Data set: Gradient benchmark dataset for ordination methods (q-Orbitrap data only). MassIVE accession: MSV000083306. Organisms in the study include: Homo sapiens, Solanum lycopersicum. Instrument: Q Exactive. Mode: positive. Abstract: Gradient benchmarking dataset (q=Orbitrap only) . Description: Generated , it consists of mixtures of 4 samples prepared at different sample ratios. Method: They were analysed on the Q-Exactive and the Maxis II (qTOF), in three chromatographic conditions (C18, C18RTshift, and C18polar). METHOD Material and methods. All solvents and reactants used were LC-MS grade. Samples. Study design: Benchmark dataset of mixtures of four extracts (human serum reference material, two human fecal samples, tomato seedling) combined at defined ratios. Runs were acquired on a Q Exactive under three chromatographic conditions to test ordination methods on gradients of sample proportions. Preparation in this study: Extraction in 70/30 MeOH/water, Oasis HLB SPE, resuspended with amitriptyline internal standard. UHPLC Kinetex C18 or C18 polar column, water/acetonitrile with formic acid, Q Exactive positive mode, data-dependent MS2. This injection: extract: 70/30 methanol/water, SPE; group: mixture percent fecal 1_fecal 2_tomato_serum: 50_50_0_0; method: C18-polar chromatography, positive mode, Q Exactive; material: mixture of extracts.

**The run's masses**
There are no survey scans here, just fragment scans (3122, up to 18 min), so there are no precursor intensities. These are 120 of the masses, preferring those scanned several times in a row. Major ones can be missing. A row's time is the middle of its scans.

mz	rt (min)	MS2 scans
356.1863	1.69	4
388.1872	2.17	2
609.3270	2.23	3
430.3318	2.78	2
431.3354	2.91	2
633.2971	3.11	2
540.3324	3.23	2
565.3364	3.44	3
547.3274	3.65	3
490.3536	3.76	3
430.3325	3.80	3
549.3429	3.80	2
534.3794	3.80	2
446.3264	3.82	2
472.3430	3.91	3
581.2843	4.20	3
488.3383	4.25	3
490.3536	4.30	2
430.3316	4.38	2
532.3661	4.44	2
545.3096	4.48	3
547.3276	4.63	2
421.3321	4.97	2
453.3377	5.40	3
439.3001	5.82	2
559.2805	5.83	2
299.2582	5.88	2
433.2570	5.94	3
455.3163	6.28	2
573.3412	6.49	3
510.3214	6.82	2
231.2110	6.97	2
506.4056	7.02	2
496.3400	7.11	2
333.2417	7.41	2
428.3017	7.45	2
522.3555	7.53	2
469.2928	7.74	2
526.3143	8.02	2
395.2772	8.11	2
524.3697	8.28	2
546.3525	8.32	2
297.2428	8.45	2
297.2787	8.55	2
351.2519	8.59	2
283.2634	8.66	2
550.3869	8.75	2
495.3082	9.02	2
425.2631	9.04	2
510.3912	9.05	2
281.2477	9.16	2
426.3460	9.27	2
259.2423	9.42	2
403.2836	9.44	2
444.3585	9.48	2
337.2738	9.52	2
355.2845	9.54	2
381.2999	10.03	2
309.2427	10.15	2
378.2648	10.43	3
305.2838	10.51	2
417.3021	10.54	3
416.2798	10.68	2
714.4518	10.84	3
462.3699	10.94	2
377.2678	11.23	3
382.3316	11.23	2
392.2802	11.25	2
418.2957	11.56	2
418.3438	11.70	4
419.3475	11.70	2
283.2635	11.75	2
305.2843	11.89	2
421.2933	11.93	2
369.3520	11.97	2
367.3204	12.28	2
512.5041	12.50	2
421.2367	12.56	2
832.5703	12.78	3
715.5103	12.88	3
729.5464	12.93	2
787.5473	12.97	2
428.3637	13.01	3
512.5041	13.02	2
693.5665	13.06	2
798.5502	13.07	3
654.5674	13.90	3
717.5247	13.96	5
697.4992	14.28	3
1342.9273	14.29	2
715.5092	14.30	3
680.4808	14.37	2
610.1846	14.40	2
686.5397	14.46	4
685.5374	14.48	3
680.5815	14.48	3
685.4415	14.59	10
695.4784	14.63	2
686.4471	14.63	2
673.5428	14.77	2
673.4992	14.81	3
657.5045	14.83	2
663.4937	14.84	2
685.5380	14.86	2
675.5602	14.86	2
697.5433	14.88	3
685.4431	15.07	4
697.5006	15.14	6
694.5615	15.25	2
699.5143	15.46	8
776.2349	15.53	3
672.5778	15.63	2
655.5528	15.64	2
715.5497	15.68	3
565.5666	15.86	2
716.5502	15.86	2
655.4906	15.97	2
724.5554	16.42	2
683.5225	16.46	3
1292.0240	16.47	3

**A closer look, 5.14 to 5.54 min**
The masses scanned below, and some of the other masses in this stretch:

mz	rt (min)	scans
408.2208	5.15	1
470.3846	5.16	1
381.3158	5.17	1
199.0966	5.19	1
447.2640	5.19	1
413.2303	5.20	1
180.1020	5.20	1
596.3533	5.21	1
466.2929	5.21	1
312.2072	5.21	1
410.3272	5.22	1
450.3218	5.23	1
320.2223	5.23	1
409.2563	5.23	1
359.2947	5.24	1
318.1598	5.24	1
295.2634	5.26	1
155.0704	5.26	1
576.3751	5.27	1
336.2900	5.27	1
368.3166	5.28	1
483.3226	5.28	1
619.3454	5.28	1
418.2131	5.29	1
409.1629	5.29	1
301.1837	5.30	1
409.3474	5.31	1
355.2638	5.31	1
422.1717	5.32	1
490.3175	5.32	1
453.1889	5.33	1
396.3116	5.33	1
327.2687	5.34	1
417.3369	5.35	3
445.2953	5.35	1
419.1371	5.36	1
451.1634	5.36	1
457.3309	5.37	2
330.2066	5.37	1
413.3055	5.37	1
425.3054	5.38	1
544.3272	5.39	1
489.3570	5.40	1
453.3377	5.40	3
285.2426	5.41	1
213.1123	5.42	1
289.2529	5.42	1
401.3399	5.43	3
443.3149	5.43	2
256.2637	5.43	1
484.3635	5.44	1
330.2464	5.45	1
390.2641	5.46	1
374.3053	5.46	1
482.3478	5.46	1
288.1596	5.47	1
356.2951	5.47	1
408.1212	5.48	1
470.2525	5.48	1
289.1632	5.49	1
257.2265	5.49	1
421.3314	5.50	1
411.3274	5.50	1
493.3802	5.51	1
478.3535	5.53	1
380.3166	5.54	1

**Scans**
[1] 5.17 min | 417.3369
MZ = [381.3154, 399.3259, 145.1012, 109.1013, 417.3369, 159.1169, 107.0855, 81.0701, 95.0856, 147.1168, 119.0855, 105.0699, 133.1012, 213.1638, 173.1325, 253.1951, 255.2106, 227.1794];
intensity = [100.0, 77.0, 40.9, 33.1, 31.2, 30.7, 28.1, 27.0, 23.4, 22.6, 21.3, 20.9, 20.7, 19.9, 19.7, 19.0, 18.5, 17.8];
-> Composition C27H45O3+; not identified further. Estimated probability 1.00.
Peaks:
81.0701: C6H9+
95.0856: C7H11+
105.0699: C8H9+
107.0855: C8H11+
109.1013: C8H13+
119.0855: C9H11+
133.1012: C10H13+
145.1012: C11H13+
147.1168: C11H15+
159.1169: C12H15+
173.1325: C13H17+
213.1638: C16H21+
227.1794: C17H23+
255.2106: C19H27+
381.3154: C27H41O+
399.3259: C27H43O2+
417.3369: precursor

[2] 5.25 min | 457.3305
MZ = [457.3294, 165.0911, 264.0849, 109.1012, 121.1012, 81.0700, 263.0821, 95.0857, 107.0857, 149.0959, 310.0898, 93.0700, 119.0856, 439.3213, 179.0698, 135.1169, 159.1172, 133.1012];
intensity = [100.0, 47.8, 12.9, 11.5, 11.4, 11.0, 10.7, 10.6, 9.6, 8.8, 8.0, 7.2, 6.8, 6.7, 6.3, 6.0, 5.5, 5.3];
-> Composition C29H45O4+; not identified further. A better scan would help confirm this. Estimated probability 0.93.
Peaks:
81.0700: C6H9+
93.0700: C7H9+
95.0857: C7H11+
107.0857: C8H11+
109.1012: C8H13+
119.0856: C9H11+
133.1012: C10H13+
149.0959: C10H13O+
159.1172: C12H15+
165.0911: C10H13O2+
179.0698: C10H11O3+
439.3213: C29H43O3+
457.3294: precursor
Structure candidates for C29H44O4 [M+H]+, most likely first:
12% CC(=CCCC(C)=CCCC1(C)CCc2c(C)c(O)c(C)c(C)c2O1)CCC=C(CO)CO
4% CC(=CCCC1(C)CCc2c(C)c(O)c(C)c(C)c2O1)CCC=C(C)CCCC(C)C(=O)O (in silico)
84% other

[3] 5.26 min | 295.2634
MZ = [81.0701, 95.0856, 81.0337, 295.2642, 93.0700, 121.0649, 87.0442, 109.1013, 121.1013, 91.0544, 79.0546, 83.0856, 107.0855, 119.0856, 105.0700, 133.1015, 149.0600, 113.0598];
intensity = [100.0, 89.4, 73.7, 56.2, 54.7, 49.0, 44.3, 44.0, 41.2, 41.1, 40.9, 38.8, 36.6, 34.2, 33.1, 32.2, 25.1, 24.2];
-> Composition C19H35O2+; not identified further. Estimated probability 0.99.
Peaks:
79.0546: C6H7+
81.0337: C5H5O+
81.0701: C6H9+
83.0856: C6H11+
87.0442: C4H7O2+
91.0544: C7H7+
93.0700: C7H9+
95.0856: C7H11+
105.0700: C8H9+
107.0855: C8H11+
109.1013: C8H13+
113.0598: C6H9O2+
119.0856: C9H11+
121.0649: C8H9O+
133.1015: C10H13+
295.2642: precursor

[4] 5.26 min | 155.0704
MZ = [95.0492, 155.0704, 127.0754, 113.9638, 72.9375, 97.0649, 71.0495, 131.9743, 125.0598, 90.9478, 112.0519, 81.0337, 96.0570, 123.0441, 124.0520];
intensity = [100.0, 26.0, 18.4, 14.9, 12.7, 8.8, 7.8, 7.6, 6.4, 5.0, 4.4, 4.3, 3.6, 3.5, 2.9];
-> Level 3: related to the [M+H]+ ion of 3,4-Dimethoxy-5-hydroxybenzaldehyde, COc1cc(C=O)cc(O)c1OC, with -CO (-27.9949 Da). Ion C8H11O3+, neutral C8H10O3. The scaffold is a hypothesis.
Peaks:
95.0492: C6H7O+
123.0441: C7H7O2+
127.0754: C7H11O2+
155.0704: precursor

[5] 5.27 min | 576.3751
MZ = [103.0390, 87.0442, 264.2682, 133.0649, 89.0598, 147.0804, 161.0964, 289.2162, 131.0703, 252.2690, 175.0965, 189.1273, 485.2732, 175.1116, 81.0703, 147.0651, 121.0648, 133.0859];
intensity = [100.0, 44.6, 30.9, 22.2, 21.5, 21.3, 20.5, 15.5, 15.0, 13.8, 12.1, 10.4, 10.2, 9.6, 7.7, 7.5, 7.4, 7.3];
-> Composition C29H54NO10+; not identified further. Estimated probability 0.94.
Peaks:
81.0703: C6H9+
87.0442: C4H7O2+
89.0598: C4H9O2+
103.0390: C4H7O3+
121.0648: C8H9O+
131.0703: C6H11O3+
133.0649: C9H9O+
133.0859: C6H13O3+
147.0651: C6H11O4+
147.0804: C10H11O+
161.0964: C11H13O+
175.0965: C8H15O4+
175.1116: C12H15O+
189.1273: C13H17O+
252.2690: C17H34N+
264.2682: C18H34N+
289.2162: C19H29O2+

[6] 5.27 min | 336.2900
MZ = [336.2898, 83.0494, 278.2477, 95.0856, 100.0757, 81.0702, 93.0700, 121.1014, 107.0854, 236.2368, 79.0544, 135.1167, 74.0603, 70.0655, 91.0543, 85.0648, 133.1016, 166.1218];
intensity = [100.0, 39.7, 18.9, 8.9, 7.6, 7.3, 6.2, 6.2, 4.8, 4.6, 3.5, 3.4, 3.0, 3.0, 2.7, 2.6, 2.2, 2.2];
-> Composition C21H38NO2+; not identified further. Estimated probability 0.98.
Peaks:
70.0655: C4H8N+
74.0603: C3H8NO+
79.0544: C6H7+
81.0702: C6H9+
83.0494: C5H7O+
85.0648: C5H9O+
91.0543: C7H7+
93.0700: C7H9+
95.0856: C7H11+
100.0757: C5H10NO+
107.0854: C8H11+
133.1016: C10H13+
166.1218: C10H16NO+
236.2368: C16H30N+
278.2477: C18H32NO+
336.2898: precursor

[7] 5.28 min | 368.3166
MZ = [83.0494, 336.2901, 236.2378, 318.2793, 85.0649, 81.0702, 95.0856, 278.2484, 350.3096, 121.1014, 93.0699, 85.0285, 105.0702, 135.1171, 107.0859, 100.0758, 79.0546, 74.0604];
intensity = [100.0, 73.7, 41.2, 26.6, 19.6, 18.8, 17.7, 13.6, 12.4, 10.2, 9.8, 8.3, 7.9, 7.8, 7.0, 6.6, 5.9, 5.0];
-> Likely formula C22H41NO3 ([M+H]+, ion C22H42NO3+). Estimated probability 0.94.
Peaks:
74.0604: C3H8NO+
79.0546: C6H7+
81.0702: C6H9+
83.0494: C5H7O+
85.0285: C4H5O2+
85.0649: C5H9O+
93.0699: C7H9+
95.0856: C7H11+
100.0758: C5H10NO+
105.0702: C8H9+
107.0859: C8H11+
236.2378: C16H30N+
278.2484: C18H32NO+
318.2793: C21H36NO+
336.2901: C21H38NO2+

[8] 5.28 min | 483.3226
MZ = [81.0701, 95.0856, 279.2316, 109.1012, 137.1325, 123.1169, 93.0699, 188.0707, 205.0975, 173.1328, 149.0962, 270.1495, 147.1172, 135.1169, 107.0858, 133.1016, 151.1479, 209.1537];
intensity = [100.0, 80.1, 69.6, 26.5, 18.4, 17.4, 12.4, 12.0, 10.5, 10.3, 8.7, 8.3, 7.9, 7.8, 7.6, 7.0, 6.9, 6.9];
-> Composition C29H43N2O4+; not identified further. Estimated probability 0.95.
Peaks:
81.0701: C6H9+
93.0699: C7H9+
95.0856: C7H11+
107.0858: C8H11+
109.1012: C8H13+
123.1169: C9H15+
133.1016: C10H13+
137.1325: C10H17+
147.1172: C11H15+
149.0962: C10H13O+
151.1479: C11H19+
173.1328: C13H17+
188.0707: C11H10NO2+
205.0975: C11H13N2O2+
209.1537: C13H21O2+
270.1495: C17H20NO2+
279.2316: C18H31O2+

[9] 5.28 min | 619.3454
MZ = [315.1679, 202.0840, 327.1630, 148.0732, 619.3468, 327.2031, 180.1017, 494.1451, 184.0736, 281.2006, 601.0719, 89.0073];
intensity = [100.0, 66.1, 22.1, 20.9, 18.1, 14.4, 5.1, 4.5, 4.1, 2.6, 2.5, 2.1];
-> Tentatively Stercobilinogen, CCC1C(=O)NC(Cc2[nH]c(Cc3[nH]c(CC4NC(=O)C(C)C4CC)c(C)c3CCC(=O)O)c(CCC(=O)O)c2C)C1C or a related isomer (C33H48N4O6, [M+Na]+). Estimated probability 0.52.
Peaks:
148.0732: C7H11NNaO+
180.1017: C10H14NO2+
202.0840: C10H13NNaO2+
315.1679: C16H24N2NaO3+
327.1630: C12H24N4NaO5+
327.2031: C15H27N4O4+
619.3468: precursor
Structure candidates for C33H48N4O6 [M+Na]+, most likely first:
44% Stercobilinogen, CCC1C(=O)NC(Cc2[nH]c(Cc3[nH]c(CC4NC(=O)C(C)C4CC)c(C)c3CCC(=O)O)c(CCC(=O)O)c2C)C1C
56% other

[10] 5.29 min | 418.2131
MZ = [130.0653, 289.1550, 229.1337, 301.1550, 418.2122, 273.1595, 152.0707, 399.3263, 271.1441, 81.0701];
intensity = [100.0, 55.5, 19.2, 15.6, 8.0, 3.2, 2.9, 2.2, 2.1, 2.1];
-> Likely formula C25H27N3O3 ([M+H]+, ion C25H28N3O3+). Estimated probability 0.87.
Peaks:
130.0653: C9H8N+
229.1337: C14H17N2O+
289.1550: C16H21N2O3+
301.1550: C17H21N2O3+
418.2122: precursor

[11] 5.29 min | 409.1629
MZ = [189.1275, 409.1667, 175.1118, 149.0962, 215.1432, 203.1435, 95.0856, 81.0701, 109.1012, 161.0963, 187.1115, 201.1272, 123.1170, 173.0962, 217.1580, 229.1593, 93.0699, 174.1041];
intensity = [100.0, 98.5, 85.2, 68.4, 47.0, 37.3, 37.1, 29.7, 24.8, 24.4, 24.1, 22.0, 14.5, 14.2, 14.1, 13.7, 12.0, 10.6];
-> Tentative composition C22H26NaO6+. Estimated probability 0.53.
Peaks:
81.0701: C6H9+
93.0699: C7H9+
95.0856: C7H11+
109.1012: C8H13+
123.1170: C9H15+
149.0962: C10H13O+
161.0963: C11H13O+
173.0962: C12H13O+
174.1041: C12H14O+•
175.1118: C12H15O+
187.1115: C13H15O+
189.1275: C13H17O+
201.1272: C14H17O+
203.1435: C14H19O+
215.1432: C15H19O+
217.1580: C15H21O+
229.1593: C16H21O+
409.1667: precursor

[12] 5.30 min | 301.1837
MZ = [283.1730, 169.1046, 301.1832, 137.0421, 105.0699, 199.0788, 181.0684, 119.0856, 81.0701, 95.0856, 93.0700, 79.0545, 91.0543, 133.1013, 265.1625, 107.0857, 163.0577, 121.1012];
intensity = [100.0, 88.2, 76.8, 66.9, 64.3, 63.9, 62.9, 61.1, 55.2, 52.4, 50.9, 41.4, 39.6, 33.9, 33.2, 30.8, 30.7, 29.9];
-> Precursor ion composition C16H29O3S+; no structure assigned.
Peaks:
79.0545: C6H7+
81.0701: C6H9+
91.0543: C7H7+
93.0700: C7H9+
95.0856: C7H11+
105.0699: C8H9+
107.0857: C8H11+
119.0856: C9H11+
133.1013: C10H13+
137.0421: C8H9S+
163.0577: C10H11S+
169.1046: C10H17S+
199.0788: C10H15O2S+
265.1625: C16H25OS+
283.1730: C16H27O2S+
301.1832: precursor

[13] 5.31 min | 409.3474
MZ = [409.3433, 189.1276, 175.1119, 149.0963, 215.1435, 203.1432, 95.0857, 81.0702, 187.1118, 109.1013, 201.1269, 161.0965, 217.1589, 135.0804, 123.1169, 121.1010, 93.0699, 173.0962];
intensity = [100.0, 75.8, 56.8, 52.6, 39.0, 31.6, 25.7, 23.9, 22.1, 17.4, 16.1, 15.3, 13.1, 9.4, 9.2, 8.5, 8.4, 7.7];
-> Tentative composition C29H45O+. Estimated probability 0.76.
Peaks:
81.0702: C6H9+
93.0699: C7H9+
95.0857: C7H11+
109.1013: C8H13+
123.1169: C9H15+
135.0804: C9H11O+
149.0963: C10H13O+
161.0965: C11H13O+
173.0962: C12H13O+
175.1119: C12H15O+
187.1118: C13H15O+
189.1276: C13H17O+
201.1269: C14H17O+
203.1432: C14H19O+
215.1435: C15H19O+
217.1589: C15H21O+
409.3433: precursor

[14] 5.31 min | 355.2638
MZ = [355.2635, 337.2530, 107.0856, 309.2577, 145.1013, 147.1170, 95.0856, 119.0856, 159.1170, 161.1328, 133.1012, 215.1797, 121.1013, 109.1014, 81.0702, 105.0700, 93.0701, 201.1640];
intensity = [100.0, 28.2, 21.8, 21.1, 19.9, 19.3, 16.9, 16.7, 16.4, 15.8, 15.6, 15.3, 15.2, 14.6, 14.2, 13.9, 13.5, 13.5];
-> Composition C24H35O2+; not identified further. Estimated probability 1.00. Likely class: Steroids and steroid derivatives.
Peaks:
81.0702: C6H9+
93.0701: C7H9+
95.0856: C7H11+
105.0700: C8H9+
107.0856: C8H11+
109.1014: C8H13+
119.0856: C9H11+
133.1012: C10H13+
145.1013: C11H13+
147.1170: C11H15+
159.1170: C12H15+
161.1328: C12H17+
201.1640: C15H21+
215.1797: C16H23+
309.2577: C23H33+
337.2530: C24H33O+
355.2635: precursor

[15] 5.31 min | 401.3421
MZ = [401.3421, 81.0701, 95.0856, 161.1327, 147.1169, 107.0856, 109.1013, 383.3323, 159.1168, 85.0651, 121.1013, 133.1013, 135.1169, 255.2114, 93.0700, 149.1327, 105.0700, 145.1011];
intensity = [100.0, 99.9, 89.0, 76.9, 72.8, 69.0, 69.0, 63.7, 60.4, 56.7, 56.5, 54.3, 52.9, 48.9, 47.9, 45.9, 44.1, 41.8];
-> Composition C27H45O2+; not identified further. Estimated probability 1.00.
Peaks:
81.0701: C6H9+
85.0651: C5H9O+
93.0700: C7H9+
95.0856: C7H11+
105.0700: C8H9+
107.0856: C8H11+
109.1013: C8H13+
133.1013: C10H13+
145.1011: C11H13+
147.1169: C11H15+
149.1327: C11H17+
159.1168: C12H15+
161.1327: C12H17+
255.2114: C19H27+
383.3323: C27H43O+
401.3421: precursor

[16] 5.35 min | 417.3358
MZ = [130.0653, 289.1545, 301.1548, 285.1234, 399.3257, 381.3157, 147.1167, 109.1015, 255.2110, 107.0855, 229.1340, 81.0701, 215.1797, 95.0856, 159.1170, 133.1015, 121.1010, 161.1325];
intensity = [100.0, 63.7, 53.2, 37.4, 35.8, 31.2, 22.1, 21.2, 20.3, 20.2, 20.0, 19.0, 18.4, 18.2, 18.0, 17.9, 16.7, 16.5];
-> Tentative composition C27H45O3+. Estimated probability 0.86.
Peaks:
81.0701: C6H9+
95.0856: C7H11+
107.0855: C8H11+
109.1015: C8H13+
133.1015: C10H13+
147.1167: C11H15+
159.1170: C12H15+
161.1325: C12H17+
215.1797: C16H23+
255.2110: C19H27+
381.3157: C27H41O+
399.3257: C27H43O2+

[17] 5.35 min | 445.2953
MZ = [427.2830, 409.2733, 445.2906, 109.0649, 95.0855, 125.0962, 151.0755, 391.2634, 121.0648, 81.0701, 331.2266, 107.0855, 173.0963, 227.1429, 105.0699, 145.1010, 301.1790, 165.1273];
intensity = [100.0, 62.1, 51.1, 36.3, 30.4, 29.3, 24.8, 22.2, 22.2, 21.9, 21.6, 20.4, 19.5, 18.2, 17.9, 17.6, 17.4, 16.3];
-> Losses from the precursor: 2 H2O to 409.2733, 3 H2O to 391.2634. By mass alone: 165.1273 C11H17O+, 151.0755 C9H11O2+, 145.1010 C11H13+, 125.0962 C8H13O+, 121.0648 C8H9O+, 109.0649 C7H9O+, 107.0855 C8H11+, 105.0699 C8H9+, 95.0855 C7H11+, 81.0701 C6H9+.

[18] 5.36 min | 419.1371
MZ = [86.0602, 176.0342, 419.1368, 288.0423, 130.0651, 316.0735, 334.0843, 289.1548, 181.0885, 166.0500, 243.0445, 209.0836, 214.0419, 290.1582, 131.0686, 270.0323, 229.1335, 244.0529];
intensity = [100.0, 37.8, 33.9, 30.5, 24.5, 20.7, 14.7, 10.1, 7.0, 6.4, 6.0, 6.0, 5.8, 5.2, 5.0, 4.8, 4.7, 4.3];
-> Likely formula C21H23ClN2O5 ([M+H]+, ion C21H24ClN2O5+). Estimated probability 0.71.
Peaks:
86.0602: C4H8NO+
130.0651: C9H8N+
166.0500: C8H8NO3+
176.0342: C9H6NO3+
209.0836: C11H14ClN2+
214.0419: C13H9ClN+
229.1335: C14H17N2O+
244.0529: C14H11ClNO+
270.0323: C15H9ClNO2+
288.0423: C15H11ClNO3+
289.1548: C16H21N2O3+
316.0735: C17H15ClNO3+
334.0843: C17H17ClNO4+
419.1368: precursor

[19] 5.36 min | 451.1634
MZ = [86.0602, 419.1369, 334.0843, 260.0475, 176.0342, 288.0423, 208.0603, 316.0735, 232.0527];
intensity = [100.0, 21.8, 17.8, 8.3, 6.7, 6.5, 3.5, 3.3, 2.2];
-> Likely formula C22H27ClN2O6 ([M+H]+, ion C22H28ClN2O6+). Estimated probability 0.99.
Peaks:
86.0602: C4H8NO+
176.0342: C9H6NO3+
260.0475: C14H11ClNO2+
288.0423: C15H11ClNO3+
334.0843: C17H17ClNO4+
419.1369: C21H24ClN2O5+
Structure candidates for C22H27ClN2O6 [M+H]+, most likely first:
22% CCOC(=O)C1=C(COCCNC(C)=O)N=C(C)C(C(=O)OC)C1c1ccccc1Cl (in silico)
78% other

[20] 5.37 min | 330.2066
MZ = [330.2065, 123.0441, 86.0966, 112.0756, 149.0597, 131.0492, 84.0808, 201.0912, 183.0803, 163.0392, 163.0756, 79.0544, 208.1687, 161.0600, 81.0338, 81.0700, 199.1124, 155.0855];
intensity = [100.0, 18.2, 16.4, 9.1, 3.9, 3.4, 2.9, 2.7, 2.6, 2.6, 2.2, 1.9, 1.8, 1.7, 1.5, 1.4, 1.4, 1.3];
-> Level 3: related to the [M+H]+ ion of Pipernonaline, O=C(C=CCCCCC=Cc1ccc2c(c1)OCO2)N1CCCCC1, with -C (-12.0000 Da). So [M+H]+ of C20H27NO3. Treat the relationship as a lead only.
Peaks:
79.0544: C6H7+
81.0338: C5H5O+
81.0700: C6H9+
84.0808: C5H10N+
86.0966: C5H12N+
112.0756: C6H10NO+
123.0441: C7H7O2+
131.0492: C9H7O+
149.0597: C9H9O2+
155.0855: C12H11+
161.0600: C10H9O2+
163.0756: C10H11O2+
199.1124: C14H15O+
208.1687: C13H22NO+
330.2065: precursor

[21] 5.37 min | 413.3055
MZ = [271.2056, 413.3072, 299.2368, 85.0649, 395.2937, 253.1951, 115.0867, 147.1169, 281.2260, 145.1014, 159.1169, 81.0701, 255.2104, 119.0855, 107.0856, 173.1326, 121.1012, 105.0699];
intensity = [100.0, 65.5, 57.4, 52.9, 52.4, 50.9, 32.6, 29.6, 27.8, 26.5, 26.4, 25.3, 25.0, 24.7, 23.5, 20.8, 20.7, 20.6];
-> Losses from the precursor: H2O to 395.2937. By mass alone: 173.1326 C13H17+, 159.1169 C12H15+, 147.1169 C11H15+, 145.1014 C11H13+, 119.0855 C9H11+, 115.0867 C5H11N2O+, 107.0856 C8H11+, 105.0699 C8H9+, 85.0649 C5H9O+, 81.0701 C6H9+.

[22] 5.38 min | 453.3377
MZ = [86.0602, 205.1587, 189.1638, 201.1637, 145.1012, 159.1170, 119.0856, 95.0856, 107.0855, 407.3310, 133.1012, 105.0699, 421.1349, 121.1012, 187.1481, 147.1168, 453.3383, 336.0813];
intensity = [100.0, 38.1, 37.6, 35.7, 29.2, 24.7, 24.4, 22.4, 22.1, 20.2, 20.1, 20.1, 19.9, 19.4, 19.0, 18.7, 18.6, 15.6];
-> Composition C30H45O3+; not identified further. Estimated probability 0.99.
Peaks:
95.0856: C7H11+
105.0699: C8H9+
107.0855: C8H11+
119.0856: C9H11+
133.1012: C10H13+
145.1012: C11H13+
147.1168: C11H15+
159.1170: C12H15+
187.1481: C14H19+
189.1638: C14H21+
201.1637: C15H21+
205.1587: C14H21O+
407.3310: C29H43O+
453.3383: precursor

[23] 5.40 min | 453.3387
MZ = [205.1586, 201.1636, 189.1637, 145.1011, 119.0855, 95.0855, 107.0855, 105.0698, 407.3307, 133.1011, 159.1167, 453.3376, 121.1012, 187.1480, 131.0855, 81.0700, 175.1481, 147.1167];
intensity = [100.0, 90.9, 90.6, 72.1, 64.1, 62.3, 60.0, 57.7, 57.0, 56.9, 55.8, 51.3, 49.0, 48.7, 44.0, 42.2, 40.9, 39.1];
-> Composition C30H45O3+; not identified further. Estimated probability 1.00.
Peaks:
81.0700: C6H9+
95.0855: C7H11+
105.0698: C8H9+
107.0855: C8H11+
119.0855: C9H11+
131.0855: C10H11+
133.1011: C10H13+
145.1011: C11H13+
147.1167: C11H15+
159.1167: C12H15+
175.1481: C13H19+
187.1480: C14H19+
189.1637: C14H21+
201.1636: C15H21+
205.1586: C14H21O+
407.3307: C29H43O+
453.3376: precursor

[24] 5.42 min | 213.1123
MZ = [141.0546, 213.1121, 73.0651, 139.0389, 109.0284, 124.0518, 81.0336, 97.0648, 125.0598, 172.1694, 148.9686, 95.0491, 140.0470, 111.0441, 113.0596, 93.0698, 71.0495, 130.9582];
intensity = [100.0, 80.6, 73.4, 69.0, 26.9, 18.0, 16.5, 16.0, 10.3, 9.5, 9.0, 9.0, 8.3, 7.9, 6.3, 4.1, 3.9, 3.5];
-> Likely formula C11H16O4 ([M+H]+, ion C11H17O4+). Estimated probability 0.83.
Peaks:
73.0651: C4H9O+
81.0336: C5H5O+
93.0698: C7H9+
95.0491: C6H7O+
97.0648: C6H9O+
109.0284: C6H5O2+
111.0441: C6H7O2+
113.0596: C6H9O2+
124.0518: C7H8O2+•
125.0598: C7H9O2+
139.0389: C7H7O3+
141.0546: C7H9O3+
213.1121: precursor

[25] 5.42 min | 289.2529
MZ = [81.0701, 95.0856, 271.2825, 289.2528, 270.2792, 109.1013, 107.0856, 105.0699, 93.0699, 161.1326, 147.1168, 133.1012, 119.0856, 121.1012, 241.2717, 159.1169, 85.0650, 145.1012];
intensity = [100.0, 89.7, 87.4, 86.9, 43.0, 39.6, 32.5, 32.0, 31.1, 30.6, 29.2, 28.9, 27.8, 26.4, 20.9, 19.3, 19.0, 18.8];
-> By mass alone: 161.1326 C12H17+, 159.1169 C12H15+, 147.1168 C11H15+, 145.1012 C11H13+, 133.1012 C10H13+, 119.0856 C9H11+, 109.1013 C8H13+, 107.0856 C8H11+, 105.0699 C8H9+, 95.0856 C7H11+, 93.0699 C7H9+, 85.0650 C5H9O+, 81.0701 C6H9+.

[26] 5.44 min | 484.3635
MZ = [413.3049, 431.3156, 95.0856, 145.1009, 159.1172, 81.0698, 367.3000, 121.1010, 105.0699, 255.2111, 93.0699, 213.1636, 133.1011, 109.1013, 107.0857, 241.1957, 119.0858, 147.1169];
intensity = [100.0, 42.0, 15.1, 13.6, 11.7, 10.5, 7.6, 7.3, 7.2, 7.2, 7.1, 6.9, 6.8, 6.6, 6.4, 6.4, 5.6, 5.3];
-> Likely formula C27H46O6 ([M+NH4]+, ion C27H50NO6+). Estimated probability 0.96.
Peaks:
81.0698: C6H9+
93.0699: C7H9+
95.0856: C7H11+
105.0699: C8H9+
107.0857: C8H11+
109.1013: C8H13+
119.0858: C9H11+
133.1011: C10H13+
145.1009: C11H13+
147.1169: C11H15+
159.1172: C12H15+
213.1636: C16H21+
241.1957: C18H25+
255.2111: C19H27+
367.3000: C26H39O+
413.3049: C27H41O3+
431.3156: C27H43O4+
Structure candidates for C27H46O6 [M+NH4]+, most likely first:
16% CC(CCC(O)C(C)C(=O)O)C1CCC2C3C(O)CC4CC(O)CCC4(C)C3CC(O)C12C
15% CC(CCCC(CO)C(=O)O)C1CCC2C3C(O)CC4CC(O)CCC4(C)C3CC(O)C12C
9% CC(CC(O)CC(C)C1CCC2C3C(O)CC4CC(O)CCC4(C)C3CC(O)C12C)C(=O)O
4% CC(CCCC(C)C1CCC2C3C(O)C(O)C4CC(O)CCC4(C)C3CC(O)C12C)C(=O)O
3% CC(CCC(O)C(C)C1CCC2C3C(O)CC4CC(O)CCC4(C)C3CC(O)C12C)C(=O)O
53% other

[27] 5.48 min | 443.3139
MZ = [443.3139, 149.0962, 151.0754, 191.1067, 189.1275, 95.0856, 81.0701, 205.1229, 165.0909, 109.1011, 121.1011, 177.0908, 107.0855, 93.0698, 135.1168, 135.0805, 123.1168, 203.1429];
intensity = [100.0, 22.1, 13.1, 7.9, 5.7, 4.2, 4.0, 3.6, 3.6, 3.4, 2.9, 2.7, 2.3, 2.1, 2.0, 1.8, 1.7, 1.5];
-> Likely formula C28H42O4 ([M+H]+, ion C28H43O4+). Estimated probability 0.78.
Peaks:
81.0701: C6H9+
93.0698: C7H9+
95.0856: C7H11+
107.0855: C8H11+
109.1011: C8H13+
123.1168: C9H15+
135.0805: C9H11O+
149.0962: C10H13O+
151.0754: C9H11O2+
165.0909: C10H13O2+
177.0908: C11H13O2+
189.1275: C13H17O+
191.1067: C12H15O2+
203.1429: C14H19O+
205.1229: C13H17O2+
443.3139: precursor
Structure candidates for C28H42O4 [M+H]+, most likely first:
8% CC(=CCCC(C)=CCCC1(C)CCc2cc(O)c(C)c(C)c2O1)CCC=C(CO)CO
5% CC(=CCCC1(C)CCc2c(C)c(O)cc(C)c2O1)CCC=C(C)CCCC(C)C(=O)O
3% CC(=CCCC1(C)CCc2cc(O)c(C)c(C)c2O1)CCC=C(C)CCCC(C)C(=O)O (in silico)
84% other

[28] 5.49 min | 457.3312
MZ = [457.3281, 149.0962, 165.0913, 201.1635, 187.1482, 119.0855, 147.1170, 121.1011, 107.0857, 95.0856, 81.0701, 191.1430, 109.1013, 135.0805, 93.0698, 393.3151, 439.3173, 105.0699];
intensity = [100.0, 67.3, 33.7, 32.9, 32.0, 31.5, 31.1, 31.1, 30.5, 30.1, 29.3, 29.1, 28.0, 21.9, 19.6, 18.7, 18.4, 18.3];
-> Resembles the [M+H]+ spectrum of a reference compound (CC1(C(=O)O)CCC2(C)CCC3(C)C(=C2C1)CC(=O)C1C2(C)CCC(=O)C(C)(C)C2CCC13C, m/z 469.3312); the precursor differs by -C. Likely C29H44O4, observed as [M+H]+. The formula is firmer than the structure.
Peaks:
81.0701: C6H9+
93.0698: C7H9+
95.0856: C7H11+
105.0699: C8H9+
107.0857: C8H11+
109.1013: C8H13+
119.0855: C9H11+
135.0805: C9H11O+
147.1170: C11H15+
149.0962: C10H13O+
187.1482: C14H19+
457.3281: precursor

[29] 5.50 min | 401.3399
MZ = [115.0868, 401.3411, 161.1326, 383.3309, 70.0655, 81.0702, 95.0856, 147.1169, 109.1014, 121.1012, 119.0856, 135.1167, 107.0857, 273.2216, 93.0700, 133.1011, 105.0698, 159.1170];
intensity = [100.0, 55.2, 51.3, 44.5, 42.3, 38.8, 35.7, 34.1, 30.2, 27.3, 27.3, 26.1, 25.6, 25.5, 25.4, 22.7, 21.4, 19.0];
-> By mass alone: 161.1326 C12H17+, 159.1170 C12H15+, 147.1169 C11H15+, 133.1011 C10H13+, 119.0856 C9H11+, 115.0868 C5H11N2O+, 109.1014 C8H13+, 107.0857 C8H11+, 105.0698 C8H9+, 95.0856 C7H11+, 93.0700 C7H9+, 81.0702 C6H9+, 70.0655 C4H8N+.

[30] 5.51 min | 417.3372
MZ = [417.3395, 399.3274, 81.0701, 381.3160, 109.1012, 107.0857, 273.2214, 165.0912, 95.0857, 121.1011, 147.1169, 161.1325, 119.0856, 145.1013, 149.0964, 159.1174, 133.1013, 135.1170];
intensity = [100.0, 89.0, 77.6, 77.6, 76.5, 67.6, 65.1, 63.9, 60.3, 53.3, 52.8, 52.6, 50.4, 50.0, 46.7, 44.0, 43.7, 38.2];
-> Losses from the precursor: H2O to 399.3274, 2 H2O to 381.3160. By mass alone: 165.0912 C10H13O2+, 161.1325 C12H17+, 159.1174 C12H15+, 149.0964 C10H13O+, 147.1169 C11H15+, 145.1013 C11H13+, 133.1013 C10H13+, 119.0856 C9H11+, 109.1012 C8H13+, 107.0857 C8H11+, 95.0857 C7H11+, 81.0701 C6H9+.

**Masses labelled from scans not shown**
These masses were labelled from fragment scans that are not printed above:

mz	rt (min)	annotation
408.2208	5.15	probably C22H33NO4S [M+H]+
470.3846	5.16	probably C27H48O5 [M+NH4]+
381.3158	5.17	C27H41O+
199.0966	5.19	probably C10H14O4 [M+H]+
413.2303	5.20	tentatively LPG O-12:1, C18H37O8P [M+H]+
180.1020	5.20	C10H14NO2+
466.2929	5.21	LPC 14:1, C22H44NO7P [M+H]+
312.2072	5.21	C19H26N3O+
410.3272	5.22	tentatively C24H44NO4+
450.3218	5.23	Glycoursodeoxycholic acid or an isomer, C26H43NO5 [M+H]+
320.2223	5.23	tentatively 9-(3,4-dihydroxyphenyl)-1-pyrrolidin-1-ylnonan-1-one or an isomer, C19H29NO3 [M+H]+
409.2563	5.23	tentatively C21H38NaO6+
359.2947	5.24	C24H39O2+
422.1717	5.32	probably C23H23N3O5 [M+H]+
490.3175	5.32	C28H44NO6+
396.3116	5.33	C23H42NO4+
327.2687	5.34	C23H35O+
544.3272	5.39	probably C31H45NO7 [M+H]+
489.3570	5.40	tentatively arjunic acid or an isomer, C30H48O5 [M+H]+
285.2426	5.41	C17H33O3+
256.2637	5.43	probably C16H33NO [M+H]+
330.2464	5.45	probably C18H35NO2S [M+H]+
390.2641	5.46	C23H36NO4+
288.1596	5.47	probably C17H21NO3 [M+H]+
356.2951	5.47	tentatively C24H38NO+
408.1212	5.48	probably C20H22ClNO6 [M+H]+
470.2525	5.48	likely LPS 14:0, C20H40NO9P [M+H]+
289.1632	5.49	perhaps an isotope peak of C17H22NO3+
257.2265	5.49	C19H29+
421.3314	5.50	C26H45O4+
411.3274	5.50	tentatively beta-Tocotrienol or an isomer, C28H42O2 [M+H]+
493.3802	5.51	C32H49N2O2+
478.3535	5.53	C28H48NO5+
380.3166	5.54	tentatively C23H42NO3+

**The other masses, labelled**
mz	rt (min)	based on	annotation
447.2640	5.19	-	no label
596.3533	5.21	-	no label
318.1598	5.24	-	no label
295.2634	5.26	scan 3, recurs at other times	C19H35O2+ (perhaps background, or a peak's tail)
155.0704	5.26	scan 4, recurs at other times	probably C8H10O3 [M+H]+ (perhaps background, or a peak's tail)
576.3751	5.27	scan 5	C29H54NO10+
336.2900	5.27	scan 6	C21H38NO2+
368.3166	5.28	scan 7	probably C22H41NO3 [M+H]+
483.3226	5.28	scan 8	C29H43N2O4+
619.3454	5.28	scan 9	tentatively Stercobilinogen or an isomer, C33H48N4O6 [M+Na]+
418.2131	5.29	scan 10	probably C25H27N3O3 [M+H]+
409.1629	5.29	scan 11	tentatively C22H26NaO6+
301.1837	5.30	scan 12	C16H29O3S+
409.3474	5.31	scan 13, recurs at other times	tentatively C29H45O+ (perhaps background, or a peak's tail)
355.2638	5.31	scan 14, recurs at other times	C24H35O2+ (perhaps background, or a peak's tail)
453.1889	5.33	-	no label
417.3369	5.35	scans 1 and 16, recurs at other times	C27H45O3+ (perhaps background, or a peak's tail)
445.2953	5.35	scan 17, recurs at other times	no label (perhaps background, or a peak's tail)
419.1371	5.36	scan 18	probably C21H23ClN2O5 [M+H]+
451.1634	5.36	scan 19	probably C22H27ClN2O6 [M+H]+
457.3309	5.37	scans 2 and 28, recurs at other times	probably C29H44O4 [M+H]+ (perhaps background, or a peak's tail)
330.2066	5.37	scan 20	probably C20H27NO3 [M+H]+
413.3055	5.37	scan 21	no label
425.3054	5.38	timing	probably [M+H-H2O]+ of the molecule that gives 443.3149 (C28H42O4)
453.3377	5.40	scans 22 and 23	C30H45O3+
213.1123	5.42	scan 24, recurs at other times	probably C11H16O4 [M+H]+ (perhaps background, or a peak's tail)
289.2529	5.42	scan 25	no label
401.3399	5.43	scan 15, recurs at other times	C27H45O2+ (perhaps background, or a peak's tail)
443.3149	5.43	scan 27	probably C28H42O4 [M+H]+
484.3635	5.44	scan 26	probably C27H46O6 [M+NH4]+
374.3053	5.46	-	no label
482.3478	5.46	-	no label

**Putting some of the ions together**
- At 5.43 min, 2 masses probably come from one molecule, C28H42O4: 443.3149 [M+H]+ and 425.3054 [M+H-H2O]+.